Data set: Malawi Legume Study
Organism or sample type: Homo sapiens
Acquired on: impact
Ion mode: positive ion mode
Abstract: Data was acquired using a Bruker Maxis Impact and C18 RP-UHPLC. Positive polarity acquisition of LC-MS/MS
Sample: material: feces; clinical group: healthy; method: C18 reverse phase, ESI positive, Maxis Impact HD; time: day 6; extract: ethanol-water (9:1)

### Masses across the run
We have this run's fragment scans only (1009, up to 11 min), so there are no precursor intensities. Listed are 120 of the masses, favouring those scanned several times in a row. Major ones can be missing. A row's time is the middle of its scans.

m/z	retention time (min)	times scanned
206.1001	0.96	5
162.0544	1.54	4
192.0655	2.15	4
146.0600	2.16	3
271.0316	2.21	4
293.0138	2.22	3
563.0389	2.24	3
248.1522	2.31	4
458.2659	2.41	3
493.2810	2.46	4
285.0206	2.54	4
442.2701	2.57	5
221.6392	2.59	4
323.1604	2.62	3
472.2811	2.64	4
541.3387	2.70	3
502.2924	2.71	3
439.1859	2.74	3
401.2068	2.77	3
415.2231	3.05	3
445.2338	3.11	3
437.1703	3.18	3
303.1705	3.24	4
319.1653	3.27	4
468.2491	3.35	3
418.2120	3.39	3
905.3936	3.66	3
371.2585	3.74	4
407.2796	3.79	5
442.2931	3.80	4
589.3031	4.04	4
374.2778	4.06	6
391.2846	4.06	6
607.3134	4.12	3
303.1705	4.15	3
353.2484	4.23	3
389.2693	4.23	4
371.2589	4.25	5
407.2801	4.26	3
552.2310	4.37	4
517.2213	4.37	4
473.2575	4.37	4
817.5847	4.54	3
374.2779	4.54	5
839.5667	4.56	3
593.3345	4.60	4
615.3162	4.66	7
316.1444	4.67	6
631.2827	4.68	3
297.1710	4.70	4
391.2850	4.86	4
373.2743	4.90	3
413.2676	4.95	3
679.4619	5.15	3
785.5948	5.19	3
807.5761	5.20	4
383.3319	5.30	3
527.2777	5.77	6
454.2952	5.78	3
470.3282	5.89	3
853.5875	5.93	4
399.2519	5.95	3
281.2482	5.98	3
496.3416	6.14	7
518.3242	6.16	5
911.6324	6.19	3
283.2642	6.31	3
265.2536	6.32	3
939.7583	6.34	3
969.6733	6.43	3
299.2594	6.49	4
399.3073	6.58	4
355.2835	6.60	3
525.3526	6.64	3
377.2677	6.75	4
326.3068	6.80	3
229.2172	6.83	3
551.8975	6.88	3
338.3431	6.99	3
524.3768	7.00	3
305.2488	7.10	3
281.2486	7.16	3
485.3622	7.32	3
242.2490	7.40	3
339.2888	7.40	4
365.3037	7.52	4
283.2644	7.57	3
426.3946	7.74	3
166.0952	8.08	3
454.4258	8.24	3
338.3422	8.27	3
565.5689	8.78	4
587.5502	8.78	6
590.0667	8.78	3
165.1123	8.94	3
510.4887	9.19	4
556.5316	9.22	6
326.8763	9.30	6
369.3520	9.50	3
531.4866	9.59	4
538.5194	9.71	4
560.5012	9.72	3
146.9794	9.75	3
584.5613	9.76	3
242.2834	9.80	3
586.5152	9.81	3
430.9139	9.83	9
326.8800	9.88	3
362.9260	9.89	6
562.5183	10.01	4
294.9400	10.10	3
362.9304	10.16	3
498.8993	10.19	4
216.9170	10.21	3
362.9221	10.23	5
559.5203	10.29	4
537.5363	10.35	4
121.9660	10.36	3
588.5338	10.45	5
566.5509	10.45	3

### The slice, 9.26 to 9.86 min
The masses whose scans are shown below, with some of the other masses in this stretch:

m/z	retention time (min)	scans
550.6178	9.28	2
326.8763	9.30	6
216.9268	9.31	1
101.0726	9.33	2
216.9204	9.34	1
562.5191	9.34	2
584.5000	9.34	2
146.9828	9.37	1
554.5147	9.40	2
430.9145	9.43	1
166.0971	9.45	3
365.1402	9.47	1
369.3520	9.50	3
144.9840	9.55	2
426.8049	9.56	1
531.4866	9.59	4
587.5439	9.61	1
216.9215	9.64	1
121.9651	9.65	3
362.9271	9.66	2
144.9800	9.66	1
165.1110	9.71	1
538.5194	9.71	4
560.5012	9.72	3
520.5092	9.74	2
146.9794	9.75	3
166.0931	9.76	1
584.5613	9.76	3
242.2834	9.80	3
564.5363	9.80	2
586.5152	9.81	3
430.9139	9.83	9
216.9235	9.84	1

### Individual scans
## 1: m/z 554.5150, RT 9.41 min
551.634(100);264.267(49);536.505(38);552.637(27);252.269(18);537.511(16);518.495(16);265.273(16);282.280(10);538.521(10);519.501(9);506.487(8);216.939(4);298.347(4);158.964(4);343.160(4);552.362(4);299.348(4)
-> Ion formula C34H68NO4+; adduct and structure open. Much of the strong signal is not assigned to this ion.

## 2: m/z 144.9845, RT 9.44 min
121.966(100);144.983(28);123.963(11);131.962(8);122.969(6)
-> Tentative composition C5H2N2NaS+. A better scan would help confirm this. Much of the strong signal is not assigned to this ion.

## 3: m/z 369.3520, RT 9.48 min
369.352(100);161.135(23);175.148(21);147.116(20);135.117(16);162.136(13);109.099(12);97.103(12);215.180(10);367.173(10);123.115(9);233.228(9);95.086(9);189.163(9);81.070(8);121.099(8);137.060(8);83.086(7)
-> Ion formula C27H45+; adduct and structure open.

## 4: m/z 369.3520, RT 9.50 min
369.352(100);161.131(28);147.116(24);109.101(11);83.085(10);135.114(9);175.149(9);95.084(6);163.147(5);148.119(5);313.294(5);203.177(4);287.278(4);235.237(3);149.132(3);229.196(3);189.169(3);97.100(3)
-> Ion formula C27H45+; adduct and structure open. Estimated probability 0.99. Likely class: Steroids and steroid derivatives.
Possible structures (probability): 0.10 Cholesterol, CC(C)CCCC(C)C1CCC2C3CC=C4CC(O)CCC4(C)C3CCC12C as [M+H-H2O]+; 0.06 CC(C)CCCC(C)C1CCC2C3C(O)CC4=CCCCC4(C)C3CCC12C as [M+H-H2O]+; 0.05 CC(C)CCCC(C)C1CCC2C3CC(O)C4=CCCCC4(C)C3CCC12C as [M+H-H2O]+; 0.05 CC(C)=CCCC(C)C1CCC2C3CC=C4CCCCC4(C)C3CCC12C as [M+H]+; 0.74 none of these
Annotated peaks: 83.085 C6H11+; 95.084 C7H11+; 97.100 C7H13+; 109.101 C8H13+; 147.116 C11H15+; 149.132 C11H17+; 175.149 C13H19+; 229.196 C17H25+; 369.352 C27H45+ (precursor)

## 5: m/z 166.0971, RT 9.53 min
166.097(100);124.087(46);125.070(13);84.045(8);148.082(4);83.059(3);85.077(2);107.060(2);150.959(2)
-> C8H12N3O+; most likely C8H11N3O as [M+H]+. No structure assigned. Estimated probability 0.85.
Possible structures for C8H11N3O [M+H]+ (probability): 0.09 N-(2,5-dimethylpyrimidin-4-yl)acetamide, CC(=O)Nc1nc(C)ncc1C (in silico); 0.04 CC(=O)Nc1cnc(C)nc1C (in silico); 0.04 CC(=O)Nc1nc(C)cnc1C (in silico); 0.83 none of these
Annotated peaks: 83.059 C4H7N2+; 84.045 C4H6NO+; 85.077 C4H9N2+; 107.060 C6H7N2+; 124.087 C6H10N3+; 125.070 C6H9N2O+; 166.097 C8H12N3O+ (precursor)

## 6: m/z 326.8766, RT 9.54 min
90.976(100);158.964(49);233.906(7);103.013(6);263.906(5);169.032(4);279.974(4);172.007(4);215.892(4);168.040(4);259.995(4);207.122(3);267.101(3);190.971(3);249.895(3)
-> Tentative composition C5H2ClKN4NaO3S2+. This ion alone may not settle the call. Much of the strong signal is not assigned to this ion.

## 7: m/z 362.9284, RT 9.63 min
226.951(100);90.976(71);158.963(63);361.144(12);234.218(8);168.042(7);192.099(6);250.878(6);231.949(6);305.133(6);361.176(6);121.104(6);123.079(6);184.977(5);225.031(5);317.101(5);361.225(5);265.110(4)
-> Reads as salt cluster ion. Estimated probability 0.80.

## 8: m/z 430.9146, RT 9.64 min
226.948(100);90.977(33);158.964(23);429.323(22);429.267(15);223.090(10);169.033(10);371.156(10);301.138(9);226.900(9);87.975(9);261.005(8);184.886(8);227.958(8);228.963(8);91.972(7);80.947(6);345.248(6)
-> Reads as salt cluster ion. A better scan would help confirm this. Estimated probability 0.71.

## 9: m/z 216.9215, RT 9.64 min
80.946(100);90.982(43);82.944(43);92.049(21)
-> Tentative composition C5H4Cl3O3+.

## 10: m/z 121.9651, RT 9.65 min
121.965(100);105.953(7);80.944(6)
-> Reads as inorganic or metal-containing ion. A better scan would help confirm this. Estimated probability 0.59.

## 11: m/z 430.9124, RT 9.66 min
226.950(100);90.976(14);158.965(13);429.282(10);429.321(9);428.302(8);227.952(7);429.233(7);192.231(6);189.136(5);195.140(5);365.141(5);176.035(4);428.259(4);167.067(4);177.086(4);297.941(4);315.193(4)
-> Reads as salt cluster ion. A better scan would help confirm this. Estimated probability 0.77.

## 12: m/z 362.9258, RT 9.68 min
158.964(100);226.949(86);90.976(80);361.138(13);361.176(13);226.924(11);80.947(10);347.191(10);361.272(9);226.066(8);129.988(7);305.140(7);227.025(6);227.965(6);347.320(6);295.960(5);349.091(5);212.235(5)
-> Reads as salt cluster ion. Estimated probability 0.80.

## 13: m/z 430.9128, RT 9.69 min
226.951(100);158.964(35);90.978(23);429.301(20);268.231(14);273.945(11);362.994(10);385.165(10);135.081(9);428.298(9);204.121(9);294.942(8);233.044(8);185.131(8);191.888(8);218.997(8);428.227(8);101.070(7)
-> Reads as salt cluster ion. A better scan would help confirm this. Estimated probability 0.71.

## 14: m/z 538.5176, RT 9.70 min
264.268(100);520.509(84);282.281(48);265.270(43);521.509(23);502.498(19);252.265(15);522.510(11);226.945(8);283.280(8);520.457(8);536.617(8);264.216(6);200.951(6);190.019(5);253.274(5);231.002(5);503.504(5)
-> Level 3: Cer 18:1;O2/16:0 | C34H67NO3 | [M+H]+. Double-bond positions are not determined.
Annotated peaks: 264.268 C18H34N+; 282.281 C18H36NO+; 502.498 C34H64NO+; 520.509 C34H66NO2+

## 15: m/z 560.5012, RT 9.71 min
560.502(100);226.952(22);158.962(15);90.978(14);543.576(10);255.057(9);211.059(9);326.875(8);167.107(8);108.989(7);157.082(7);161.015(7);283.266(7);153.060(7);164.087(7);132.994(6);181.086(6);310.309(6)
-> Appears at about the same time as scan 14, and together they fit one molecule, C34H67NO3, as [M+H]+ there and [M+Na]+ here. From this scan alone: Tentative composition C36H66NO3+. A better scan would help confirm this.

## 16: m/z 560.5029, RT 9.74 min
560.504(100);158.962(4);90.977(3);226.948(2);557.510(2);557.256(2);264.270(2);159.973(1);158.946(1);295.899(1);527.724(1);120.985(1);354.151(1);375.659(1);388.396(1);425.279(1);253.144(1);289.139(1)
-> Elutes with scan 14, and the two masses fit one molecule, C34H67NO3, as [M+H]+ there and [M+Na]+ here. From this scan alone: Tentative composition C36H66NO3+. A better scan would help confirm this.

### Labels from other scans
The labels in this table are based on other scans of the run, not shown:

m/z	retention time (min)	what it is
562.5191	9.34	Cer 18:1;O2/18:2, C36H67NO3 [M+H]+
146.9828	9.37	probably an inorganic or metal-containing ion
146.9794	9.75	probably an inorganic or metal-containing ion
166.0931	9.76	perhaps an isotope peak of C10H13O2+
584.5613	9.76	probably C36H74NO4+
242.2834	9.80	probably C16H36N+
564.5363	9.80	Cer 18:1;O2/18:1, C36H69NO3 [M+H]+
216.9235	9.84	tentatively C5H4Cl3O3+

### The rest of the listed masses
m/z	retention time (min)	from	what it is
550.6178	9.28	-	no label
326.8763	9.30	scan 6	tentatively C5H2ClKN4NaO3S2+ (the spectrum may be mixed)
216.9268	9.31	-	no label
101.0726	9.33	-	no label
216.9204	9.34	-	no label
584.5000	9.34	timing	probably [M+Na]+ of the molecule that gives 562.5191 (Cer 18:1;O2/18:2)
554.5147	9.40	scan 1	probably C34H68NO4+ (the spectrum may be mixed)
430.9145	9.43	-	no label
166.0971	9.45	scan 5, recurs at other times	probably C8H11N3O [M+H]+ (perhaps background, or a peak's tail)
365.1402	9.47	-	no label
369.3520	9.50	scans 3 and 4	probably C27H45+
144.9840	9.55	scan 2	tentatively C5H2N2NaS+ (the spectrum may be mixed)
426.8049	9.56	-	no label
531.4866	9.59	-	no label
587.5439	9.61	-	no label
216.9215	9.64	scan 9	tentatively C5H4Cl3O3+
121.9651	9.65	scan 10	probably an inorganic or metal-containing ion
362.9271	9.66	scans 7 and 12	probably a salt cluster ion
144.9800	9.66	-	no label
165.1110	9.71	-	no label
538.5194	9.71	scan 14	Cer 18:1;O2/16:0, C34H67NO3 [M+H]+
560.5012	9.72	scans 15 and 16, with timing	tentatively C36H66NO3+, though it may just be [M+Na]+ of the molecule that gives 538.5194 (Cer 18:1;O2/16:0)
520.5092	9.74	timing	probably [M+H-H2O]+ of the molecule that gives 538.5194 (Cer 18:1;O2/16:0)
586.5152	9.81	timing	probably [M+Na]+ of the molecule that gives 564.5363 (Cer 18:1;O2/18:1)
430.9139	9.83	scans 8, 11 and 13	probably a salt cluster ion

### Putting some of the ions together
- At 9.34 min, 2 masses probably come from one molecule, Cer 18:1;O2/18:2 (C36H67NO3): 562.5191 [M+H]+ and 584.5000 [M+Na]+.
- At 9.71 min, 2 masses probably come from one molecule, Cer 18:1;O2/16:0 (C34H67NO3): 538.5194 [M+H]+ and 520.5092 [M+H-H2O]+.
- At 9.80 min, 2 masses probably come from one molecule, Cer 18:1;O2/18:1 (C36H69NO3): 564.5363 [M+H]+ and 586.5152 [M+Na]+.